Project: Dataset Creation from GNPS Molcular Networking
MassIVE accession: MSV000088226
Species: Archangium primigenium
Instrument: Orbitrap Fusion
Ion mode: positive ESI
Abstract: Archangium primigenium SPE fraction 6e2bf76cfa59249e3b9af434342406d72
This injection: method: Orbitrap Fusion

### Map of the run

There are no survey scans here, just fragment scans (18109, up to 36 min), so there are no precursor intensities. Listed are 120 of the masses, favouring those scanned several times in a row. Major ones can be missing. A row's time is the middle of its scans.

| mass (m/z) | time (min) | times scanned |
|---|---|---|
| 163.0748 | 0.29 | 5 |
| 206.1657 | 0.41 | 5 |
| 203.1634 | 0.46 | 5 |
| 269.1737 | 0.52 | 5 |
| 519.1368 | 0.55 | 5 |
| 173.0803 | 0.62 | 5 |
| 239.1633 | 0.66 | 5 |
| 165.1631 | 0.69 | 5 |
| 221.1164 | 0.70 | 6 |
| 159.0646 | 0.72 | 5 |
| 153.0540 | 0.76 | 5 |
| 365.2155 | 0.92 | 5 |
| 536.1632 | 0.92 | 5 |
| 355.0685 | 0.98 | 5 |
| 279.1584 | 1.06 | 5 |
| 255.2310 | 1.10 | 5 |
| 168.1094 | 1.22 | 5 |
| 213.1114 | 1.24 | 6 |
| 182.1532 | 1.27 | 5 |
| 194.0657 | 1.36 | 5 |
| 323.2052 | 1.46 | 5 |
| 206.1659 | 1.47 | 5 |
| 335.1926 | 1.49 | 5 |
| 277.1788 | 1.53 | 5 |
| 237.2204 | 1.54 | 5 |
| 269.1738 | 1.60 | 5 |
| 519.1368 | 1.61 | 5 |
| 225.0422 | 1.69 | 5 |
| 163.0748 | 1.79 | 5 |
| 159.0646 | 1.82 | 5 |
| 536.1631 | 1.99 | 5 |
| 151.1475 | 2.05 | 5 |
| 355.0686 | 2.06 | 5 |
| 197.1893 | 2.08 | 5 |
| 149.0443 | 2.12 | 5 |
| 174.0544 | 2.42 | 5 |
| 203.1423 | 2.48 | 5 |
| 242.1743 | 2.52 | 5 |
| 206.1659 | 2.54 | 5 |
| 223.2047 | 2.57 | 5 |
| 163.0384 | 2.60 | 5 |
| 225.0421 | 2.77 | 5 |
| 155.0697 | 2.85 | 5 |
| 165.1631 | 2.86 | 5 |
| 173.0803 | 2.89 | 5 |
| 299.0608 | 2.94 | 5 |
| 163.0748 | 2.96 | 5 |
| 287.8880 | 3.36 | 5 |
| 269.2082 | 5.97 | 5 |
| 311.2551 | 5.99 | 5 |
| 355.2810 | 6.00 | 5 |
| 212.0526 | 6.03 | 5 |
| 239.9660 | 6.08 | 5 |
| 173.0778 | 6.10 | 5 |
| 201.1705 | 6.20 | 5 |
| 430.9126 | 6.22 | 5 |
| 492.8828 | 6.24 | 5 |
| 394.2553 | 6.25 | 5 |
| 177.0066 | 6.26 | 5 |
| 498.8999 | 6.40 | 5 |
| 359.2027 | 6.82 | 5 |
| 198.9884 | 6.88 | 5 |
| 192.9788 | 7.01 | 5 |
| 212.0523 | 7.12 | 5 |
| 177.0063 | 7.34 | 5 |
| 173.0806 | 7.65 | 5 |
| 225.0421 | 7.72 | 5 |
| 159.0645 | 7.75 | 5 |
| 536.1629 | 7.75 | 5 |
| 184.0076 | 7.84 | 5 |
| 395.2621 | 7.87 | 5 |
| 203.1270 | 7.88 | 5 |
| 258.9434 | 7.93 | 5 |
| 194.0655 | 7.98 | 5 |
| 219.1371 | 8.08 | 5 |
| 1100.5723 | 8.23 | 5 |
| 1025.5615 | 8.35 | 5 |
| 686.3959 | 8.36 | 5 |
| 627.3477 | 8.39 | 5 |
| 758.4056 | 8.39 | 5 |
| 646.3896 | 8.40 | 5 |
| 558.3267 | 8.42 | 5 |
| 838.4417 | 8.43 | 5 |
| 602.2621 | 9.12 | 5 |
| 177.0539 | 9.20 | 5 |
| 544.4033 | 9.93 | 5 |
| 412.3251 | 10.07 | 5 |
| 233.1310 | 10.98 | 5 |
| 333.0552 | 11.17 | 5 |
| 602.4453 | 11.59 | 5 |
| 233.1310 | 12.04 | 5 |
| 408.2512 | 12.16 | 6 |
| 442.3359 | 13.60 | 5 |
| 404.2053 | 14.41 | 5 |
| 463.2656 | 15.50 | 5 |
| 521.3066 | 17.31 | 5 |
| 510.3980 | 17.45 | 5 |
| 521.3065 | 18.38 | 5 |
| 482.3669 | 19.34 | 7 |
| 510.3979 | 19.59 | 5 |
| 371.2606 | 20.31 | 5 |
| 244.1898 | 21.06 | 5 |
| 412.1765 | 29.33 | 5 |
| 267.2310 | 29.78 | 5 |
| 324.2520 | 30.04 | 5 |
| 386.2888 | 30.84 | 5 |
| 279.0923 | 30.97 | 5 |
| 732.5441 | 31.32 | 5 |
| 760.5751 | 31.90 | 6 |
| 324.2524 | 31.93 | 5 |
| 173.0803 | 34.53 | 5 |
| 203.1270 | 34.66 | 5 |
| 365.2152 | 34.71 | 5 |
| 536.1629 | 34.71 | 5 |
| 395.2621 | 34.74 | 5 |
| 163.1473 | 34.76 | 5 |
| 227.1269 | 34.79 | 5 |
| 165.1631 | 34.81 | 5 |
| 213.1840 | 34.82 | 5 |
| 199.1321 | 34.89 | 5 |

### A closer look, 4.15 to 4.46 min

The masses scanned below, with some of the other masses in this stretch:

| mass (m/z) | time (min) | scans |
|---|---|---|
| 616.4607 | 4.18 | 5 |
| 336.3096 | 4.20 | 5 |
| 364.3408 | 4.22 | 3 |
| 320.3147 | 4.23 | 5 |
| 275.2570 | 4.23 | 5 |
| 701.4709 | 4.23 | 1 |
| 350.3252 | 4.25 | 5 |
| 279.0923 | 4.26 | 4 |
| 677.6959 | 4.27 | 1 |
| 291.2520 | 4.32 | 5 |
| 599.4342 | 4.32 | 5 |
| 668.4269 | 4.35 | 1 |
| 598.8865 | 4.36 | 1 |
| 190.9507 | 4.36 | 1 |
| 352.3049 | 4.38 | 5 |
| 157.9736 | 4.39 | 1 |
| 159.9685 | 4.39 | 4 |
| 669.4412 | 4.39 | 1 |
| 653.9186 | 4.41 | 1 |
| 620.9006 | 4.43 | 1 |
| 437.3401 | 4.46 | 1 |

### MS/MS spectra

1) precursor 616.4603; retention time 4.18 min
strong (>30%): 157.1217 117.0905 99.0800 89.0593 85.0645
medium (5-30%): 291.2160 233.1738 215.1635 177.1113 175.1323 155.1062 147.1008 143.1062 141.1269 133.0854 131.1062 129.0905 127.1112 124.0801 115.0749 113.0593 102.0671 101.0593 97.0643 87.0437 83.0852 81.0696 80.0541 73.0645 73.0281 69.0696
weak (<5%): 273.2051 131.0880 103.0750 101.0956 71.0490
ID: Likely formula C30H62O11 ([M+NH4]+, ion C30H66NO11+).
Peak formulas, by exact mass:
- 291.2160 C15H31O5+
- 233.1738 C12H25O4+
- 215.1635 C12H23O3+
- 177.1113 C8H17O4+
- 175.1323 C9H19O3+
- 157.1217 C9H17O2+
- 155.1062 C9H15O2+
- 147.1008 C7H15O3+
- 143.1062 C8H15O2+
- 141.1269 C9H17O+
- 131.1062 C7H15O2+
- 129.0905 C7H13O2+
- 127.1112 C8H15O+
- 117.0905 C6H13O2+
- 115.0749 C6H11O2+
- 113.0593 C6H9O2+
- 101.0956 C6H13O+
- 101.0593 C5H9O2+
- 99.0800 C6H11O+
- 97.0643 C6H9O+
- 89.0593 C4H9O2+
- 87.0437 C4H7O2+
- 85.0645 C5H9O+
- 83.0852 C6H11+
- 81.0696 C6H9+
- 73.0645 C4H9O+
- 73.0281 C3H5O2+
- 71.0490 C4H7O+
- 69.0696 C5H9+

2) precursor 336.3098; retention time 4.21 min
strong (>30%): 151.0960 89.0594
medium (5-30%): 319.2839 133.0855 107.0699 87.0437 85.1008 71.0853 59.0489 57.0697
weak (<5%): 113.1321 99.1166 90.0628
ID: [M+NH4]+ of C18H38O4; a weak lead is Triethylene Glycol Monododecyl Ether, CCCCCCCCCCCCOCCOCCOCCO or something close to it.
Peak formulas, by exact mass:
- 319.2839 C18H39O4+ loss of NH3
- 151.0960 C6H15O4+
- 107.0699 C4H11O3+
- 87.0437 C4H7O2+
- 85.1008 C6H13+
- 71.0853 C5H11+
- 59.0489 C3H7O+
- 57.0697 C4H9+

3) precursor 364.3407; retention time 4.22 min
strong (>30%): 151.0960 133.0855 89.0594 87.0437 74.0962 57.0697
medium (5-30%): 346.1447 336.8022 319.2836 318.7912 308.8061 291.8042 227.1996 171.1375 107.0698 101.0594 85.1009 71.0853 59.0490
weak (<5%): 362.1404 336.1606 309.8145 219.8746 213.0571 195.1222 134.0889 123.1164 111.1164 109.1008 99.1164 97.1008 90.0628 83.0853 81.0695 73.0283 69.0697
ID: Best ion formula, uncertain: C20H46NO4+.
Peak formulas, by exact mass:
- 319.2836 C18H39O4+ loss of C2H7N
- 171.1375 C10H19O2+
- 151.0960 C6H15O4+
- 107.0698 C4H11O3+
- 101.0594 C5H9O2+
- 99.1164 C7H15+
- 87.0437 C4H7O2+
- 85.1009 C6H13+
- 71.0853 C5H11+
- 69.0697 C5H9+
- 59.0490 C3H7O+
- 57.0697 C4H9+

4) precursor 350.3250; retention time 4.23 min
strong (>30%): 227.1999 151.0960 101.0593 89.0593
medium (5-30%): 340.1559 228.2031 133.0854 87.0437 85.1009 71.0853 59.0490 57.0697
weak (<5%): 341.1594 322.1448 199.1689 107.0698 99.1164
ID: Likely formula C19H40O4 ([M+NH4]+, ion C19H44NO4+).
Peak formulas, by exact mass:
- 151.0960 C6H15O4+
- 101.0593 C5H9O2+
- 87.0437 C4H7O2+
- 85.1009 C6H13+
- 71.0853 C5H11+
- 59.0490 C3H7O+
- 57.0697 C4H9+
Structure candidates for C19H40O4 [M+NH4]+, most likely first:
- 2-[2-(2-tridecoxyethoxy)ethoxy]ethanol, CCCCCCCCCCCCCOCCOCCOCCO: 45%
- 2-[2-[2-(11-methyldodecoxy)ethoxy]ethoxy]ethanol, CC(C)CCCCCCCCCCOCCOCCOCCO: 5%
- other: 50%

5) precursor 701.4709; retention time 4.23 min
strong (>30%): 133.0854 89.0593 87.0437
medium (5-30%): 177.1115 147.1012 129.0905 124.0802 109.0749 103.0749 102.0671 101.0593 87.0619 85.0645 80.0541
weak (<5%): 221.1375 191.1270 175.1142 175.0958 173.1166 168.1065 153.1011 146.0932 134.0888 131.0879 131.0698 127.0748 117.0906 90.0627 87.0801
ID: Best ion formula, uncertain: C38H66N2NaO8+. Another ion of the same compound would help confirm this.
Peak formulas, by exact mass:
- 147.1012 C7H15O3+
- 146.0932 C8H13NNa+
- 131.0698 C6H11O3+
- 129.0905 C7H13O2+
- 117.0906 C6H13O2+
- 109.0749 C6H9N2+
- 103.0749 C5H11O2+
- 101.0593 C5H9O2+
- 87.0437 C4H7O2+
- 85.0645 C5H9O+

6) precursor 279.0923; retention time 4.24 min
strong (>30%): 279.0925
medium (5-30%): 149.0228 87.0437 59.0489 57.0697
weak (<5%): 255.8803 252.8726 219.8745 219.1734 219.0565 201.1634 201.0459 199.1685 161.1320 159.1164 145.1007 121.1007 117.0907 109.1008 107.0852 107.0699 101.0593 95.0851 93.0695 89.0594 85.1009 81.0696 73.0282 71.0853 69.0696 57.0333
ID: Likely formula C18H15OP ([M+H]+, ion C18H16OP+).

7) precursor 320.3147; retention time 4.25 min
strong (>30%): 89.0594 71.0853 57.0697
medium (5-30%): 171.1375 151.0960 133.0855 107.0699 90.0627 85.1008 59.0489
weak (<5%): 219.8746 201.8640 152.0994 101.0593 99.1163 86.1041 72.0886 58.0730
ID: Best ion formula, uncertain: C18H42NO3+.
Peak formulas, by exact mass:
- 171.1375 C10H19O2+
- 107.0699 C4H11O3+
- 85.1008 C6H13+
- 71.0853 C5H11+
- 59.0489 C3H7O+
- 57.0697 C4H9+
Structure candidates for C18H38O3 [M+NH4]+, most likely first:
- 2-(2-tetradecoxyethoxy)ethanol, CCCCCCCCCCCCCCOCCOCCO: 23%
- other: 77%

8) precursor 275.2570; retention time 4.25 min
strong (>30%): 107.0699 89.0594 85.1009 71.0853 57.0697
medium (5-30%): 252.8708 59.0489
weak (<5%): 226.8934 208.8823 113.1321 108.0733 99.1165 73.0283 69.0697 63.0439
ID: [M+H]+ of C16H34O3; probably 2-(2-dodecoxyethoxy)ethanol, CCCCCCCCCCCCOCCOCCO or a near isomer. Likely class: Organooxygen compounds.
Peak formulas, by exact mass:
- 107.0699 C4H11O3+
- 99.1165 C7H15+
- 85.1009 C6H13+
- 71.0853 C5H11+
- 59.0489 C3H7O+
- 57.0697 C4H9+

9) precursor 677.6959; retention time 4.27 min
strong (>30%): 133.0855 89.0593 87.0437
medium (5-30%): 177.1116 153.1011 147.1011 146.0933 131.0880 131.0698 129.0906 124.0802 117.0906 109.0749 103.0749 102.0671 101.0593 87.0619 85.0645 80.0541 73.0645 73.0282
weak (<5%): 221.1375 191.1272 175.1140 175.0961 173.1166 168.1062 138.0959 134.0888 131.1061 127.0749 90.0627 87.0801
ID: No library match. No confident formula. By mass alone: 147.1011 C7H15O3+, 131.0698 C6H11O3+, 129.0906 C7H13O2+, 117.0906 C6H13O2+, 103.0749 C5H11O2+, 101.0593 C5H9O2+, 89.0593 C4H9O2+, 87.0437 C4H7O2+, 85.0645 C5H9O+, 73.0645 C4H9O+, 73.0282 C3H5O2+. Possible markers: 89.0593 (polyethylene glycol unit).

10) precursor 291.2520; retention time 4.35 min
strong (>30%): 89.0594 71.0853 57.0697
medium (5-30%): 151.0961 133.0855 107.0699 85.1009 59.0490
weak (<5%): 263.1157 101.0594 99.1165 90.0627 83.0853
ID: [M+H]+ of C16H34O4; a weak lead is 2-[2-(2-decoxyethoxy)ethoxy]ethanol, CCCCCCCCCCOCCOCCOCCO or something close to it. Likely class: Organooxygen compounds.
Peak formulas, by exact mass:
- 151.0961 C6H15O4+
- 107.0699 C4H11O3+
- 85.1009 C6H13+
- 71.0853 C5H11+
- 59.0490 C3H7O+
- 57.0697 C4H9+

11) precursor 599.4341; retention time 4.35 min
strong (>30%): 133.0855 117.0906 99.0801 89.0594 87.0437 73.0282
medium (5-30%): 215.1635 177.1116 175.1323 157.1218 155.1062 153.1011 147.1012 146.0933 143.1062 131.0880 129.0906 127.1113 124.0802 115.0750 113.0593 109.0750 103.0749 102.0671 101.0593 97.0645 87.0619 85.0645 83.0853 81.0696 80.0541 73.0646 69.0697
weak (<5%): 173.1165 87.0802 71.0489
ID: Best ion formula, uncertain: C30H63O11+.
Peak formulas, by exact mass:
- 215.1635 C12H23O3+
- 177.1116 C8H17O4+
- 175.1323 C9H19O3+
- 173.1165 C9H17O3+
- 157.1218 C9H17O2+
- 155.1062 C9H15O2+
- 147.1012 C7H15O3+
- 143.1062 C8H15O2+
- 129.0906 C7H13O2+
- 127.1113 C8H15O+
- 117.0906 C6H13O2+
- 115.0750 C6H11O2+
- 113.0593 C6H9O2+
- 103.0749 C5H11O2+
- 101.0593 C5H9O2+
- 99.0801 C6H11O+
- 97.0645 C6H9O+
- 89.0594 C4H9O2+
- 87.0802 C5H11O+
- 87.0437 C4H7O2+
- 85.0645 C5H9O+
- 83.0853 C6H11+
- 81.0696 C6H9+
- 73.0646 C4H9O+
- 73.0282 C3H5O2+
- 71.0489 C4H7O+
- 69.0697 C5H9+

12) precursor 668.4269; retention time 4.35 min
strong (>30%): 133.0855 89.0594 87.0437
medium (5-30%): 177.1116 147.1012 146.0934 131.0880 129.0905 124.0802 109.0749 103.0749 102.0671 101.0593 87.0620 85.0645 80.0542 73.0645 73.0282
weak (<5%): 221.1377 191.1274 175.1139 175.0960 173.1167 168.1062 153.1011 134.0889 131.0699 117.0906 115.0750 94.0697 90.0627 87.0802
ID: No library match. No confident formula. By mass alone: 147.1012 C7H15O3+, 129.0905 C7H13O2+, 103.0749 C5H11O2+, 101.0593 C5H9O2+, 89.0594 C4H9O2+, 87.0437 C4H7O2+, 85.0645 C5H9O+, 73.0645 C4H9O+, 73.0282 C3H5O2+. Possible markers: 89.0594 (polyethylene glycol unit).

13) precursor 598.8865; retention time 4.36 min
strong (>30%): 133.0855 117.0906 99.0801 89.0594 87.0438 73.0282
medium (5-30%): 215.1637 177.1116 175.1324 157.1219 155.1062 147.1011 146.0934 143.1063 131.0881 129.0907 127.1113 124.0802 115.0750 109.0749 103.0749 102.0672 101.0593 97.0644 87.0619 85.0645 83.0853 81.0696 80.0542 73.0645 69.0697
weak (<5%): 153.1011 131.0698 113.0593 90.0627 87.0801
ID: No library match. No confident formula. By mass alone: 157.1219 C9H17O2+, 155.1062 C9H15O2+, 147.1011 C7H15O3+, 143.1063 C8H15O2+, 129.0907 C7H13O2+, 127.1113 C8H15O+, 117.0906 C6H13O2+, 115.0750 C6H11O2+, 103.0749 C5H11O2+, 101.0593 C5H9O2+, 99.0801 C6H11O+, 97.0644 C6H9O+, 89.0594 C4H9O2+, 87.0438 C4H7O2+, 85.0645 C5H9O+, 83.0853 C6H11+, 81.0696 C6H9+, 73.0645 C4H9O+, 73.0282 C3H5O2+, 69.0697 C5H9+. Possible markers: 89.0594 (polyethylene glycol unit).

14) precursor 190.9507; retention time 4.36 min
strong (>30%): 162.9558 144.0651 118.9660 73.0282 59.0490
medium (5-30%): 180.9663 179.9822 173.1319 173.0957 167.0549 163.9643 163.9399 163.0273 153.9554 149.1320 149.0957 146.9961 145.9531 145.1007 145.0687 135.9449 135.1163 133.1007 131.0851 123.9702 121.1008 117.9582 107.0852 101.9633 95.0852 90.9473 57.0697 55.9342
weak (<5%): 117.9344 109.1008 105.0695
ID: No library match. No confident formula. Precursor loses CO to 162.9558.

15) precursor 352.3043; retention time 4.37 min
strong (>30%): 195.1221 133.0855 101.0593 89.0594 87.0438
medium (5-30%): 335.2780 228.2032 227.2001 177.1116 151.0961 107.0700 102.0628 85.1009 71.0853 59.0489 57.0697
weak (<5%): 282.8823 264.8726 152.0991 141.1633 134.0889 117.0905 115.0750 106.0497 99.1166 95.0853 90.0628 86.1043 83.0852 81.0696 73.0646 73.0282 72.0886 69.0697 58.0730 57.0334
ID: [M+NH4]+ of C18H38O5; a weak lead is 2-[2-[2-(2-decoxyethoxy)ethoxy]ethoxy]ethanol, CCCCCCCCCCOCCOCCOCCOCCO or something close to it.
Peak formulas, by exact mass:
- 335.2780 C18H39O5+ loss of NH3
- 195.1221 C8H19O5+
- 151.0961 C6H15O4+
- 115.0750 C6H11O2+
- 107.0700 C4H11O3+
- 101.0593 C5H9O2+
- 87.0438 C4H7O2+
- 85.1009 C6H13+
- 83.0852 C6H11+
- 81.0696 C6H9+
- 73.0282 C3H5O2+
- 71.0853 C5H11+
- 59.0489 C3H7O+
- 57.0697 C4H9+

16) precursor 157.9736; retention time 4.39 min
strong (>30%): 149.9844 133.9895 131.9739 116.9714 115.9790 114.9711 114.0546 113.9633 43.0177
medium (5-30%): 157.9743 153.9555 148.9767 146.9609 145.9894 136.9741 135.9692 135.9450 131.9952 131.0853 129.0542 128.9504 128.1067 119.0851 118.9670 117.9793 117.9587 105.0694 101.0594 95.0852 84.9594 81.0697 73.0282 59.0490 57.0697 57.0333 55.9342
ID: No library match. No confident formula.

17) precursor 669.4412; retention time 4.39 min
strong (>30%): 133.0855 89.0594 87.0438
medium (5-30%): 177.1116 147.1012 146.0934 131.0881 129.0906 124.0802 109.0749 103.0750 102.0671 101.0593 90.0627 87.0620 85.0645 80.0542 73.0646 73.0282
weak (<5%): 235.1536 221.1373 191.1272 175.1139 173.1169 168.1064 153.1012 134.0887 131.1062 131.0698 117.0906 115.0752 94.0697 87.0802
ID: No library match. Tentative formulas, best first: C34H61N4O9+ 0.34. By mass alone: 147.1012 C7H15O3+, 129.0906 C7H13O2+, 103.0750 C5H11O2+, 101.0593 C5H9O2+, 89.0594 C4H9O2+, 87.0438 C4H7O2+, 85.0645 C5H9O+, 73.0646 C4H9O+, 73.0282 C3H5O2+. Possible markers: 89.0594 (polyethylene glycol unit).

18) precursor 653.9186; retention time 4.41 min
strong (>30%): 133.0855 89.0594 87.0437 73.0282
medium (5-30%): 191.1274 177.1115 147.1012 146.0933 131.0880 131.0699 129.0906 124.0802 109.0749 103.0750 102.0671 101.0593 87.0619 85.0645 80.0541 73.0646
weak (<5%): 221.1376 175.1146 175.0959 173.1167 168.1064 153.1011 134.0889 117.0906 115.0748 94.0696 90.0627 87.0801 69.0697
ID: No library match. No confident formula. By mass alone: 147.1012 C7H15O3+, 131.0699 C6H11O3+, 129.0906 C7H13O2+, 103.0750 C5H11O2+, 101.0593 C5H9O2+, 89.0594 C4H9O2+, 87.0437 C4H7O2+, 85.0645 C5H9O+, 73.0646 C4H9O+, 73.0282 C3H5O2+. Possible markers: 89.0594 (polyethylene glycol unit).

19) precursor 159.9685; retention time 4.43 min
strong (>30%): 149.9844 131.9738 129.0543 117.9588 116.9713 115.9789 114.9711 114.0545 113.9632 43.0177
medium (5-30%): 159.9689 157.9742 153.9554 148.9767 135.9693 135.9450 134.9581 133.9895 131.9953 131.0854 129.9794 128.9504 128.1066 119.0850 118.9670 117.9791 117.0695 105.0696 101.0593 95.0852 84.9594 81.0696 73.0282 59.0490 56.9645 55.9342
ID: Probably not a sample metabolite as such: iron adduct ion, FeC3H6NO3+.

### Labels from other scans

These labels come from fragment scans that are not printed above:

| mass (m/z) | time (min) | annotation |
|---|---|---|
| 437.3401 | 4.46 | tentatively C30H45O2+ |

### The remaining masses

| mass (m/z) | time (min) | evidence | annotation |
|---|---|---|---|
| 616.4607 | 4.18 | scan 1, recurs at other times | probably C30H62O11 [M+NH4]+ (perhaps background, or a peak's tail) |
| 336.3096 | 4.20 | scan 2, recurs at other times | tentatively Triethylene Glycol Monododecyl Ether or an isomer, C18H38O4 [M+NH4]+, usually a lab contaminant (perhaps background, or a peak's tail) |
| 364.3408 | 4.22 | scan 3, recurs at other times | tentatively C20H46NO4+ (perhaps background, or a peak's tail) |
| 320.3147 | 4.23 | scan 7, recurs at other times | tentatively C18H42NO3+ (perhaps background, or a peak's tail) |
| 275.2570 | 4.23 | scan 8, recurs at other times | likely 2-(2-dodecoxyethoxy)ethanol or an isomer, C16H34O3 [M+H]+, usually a lab contaminant (perhaps background, or a peak's tail) |
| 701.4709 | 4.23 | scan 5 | tentatively C38H66N2NaO8+ |
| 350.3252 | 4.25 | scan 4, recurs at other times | probably C19H40O4 [M+NH4]+ (perhaps background, or a peak's tail) |
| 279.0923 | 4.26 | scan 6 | probably C18H15OP [M+H]+ |
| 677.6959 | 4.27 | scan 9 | no label |
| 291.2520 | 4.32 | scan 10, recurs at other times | tentatively 2-[2-(2-decoxyethoxy)ethoxy]ethanol or an isomer, C16H34O4 [M+H]+, usually a lab contaminant (perhaps background, or a peak's tail) |
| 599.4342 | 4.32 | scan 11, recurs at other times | tentatively C30H63O11+ (perhaps background, or a peak's tail) |
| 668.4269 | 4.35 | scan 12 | no label |
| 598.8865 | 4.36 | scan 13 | no label |
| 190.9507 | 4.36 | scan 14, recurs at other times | no label (perhaps background, or a peak's tail) |
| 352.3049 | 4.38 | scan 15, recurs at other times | tentatively 2-[2-[2-(2-decoxyethoxy)ethoxy]ethoxy]ethanol or an isomer, C18H38O5 [M+NH4]+, usually a lab contaminant (perhaps background, or a peak's tail) |
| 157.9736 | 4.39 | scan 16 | no label |
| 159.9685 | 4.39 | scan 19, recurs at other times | probably an iron adduct ion (perhaps background, or a peak's tail) |
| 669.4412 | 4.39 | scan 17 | no label |
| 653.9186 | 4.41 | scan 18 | no label |
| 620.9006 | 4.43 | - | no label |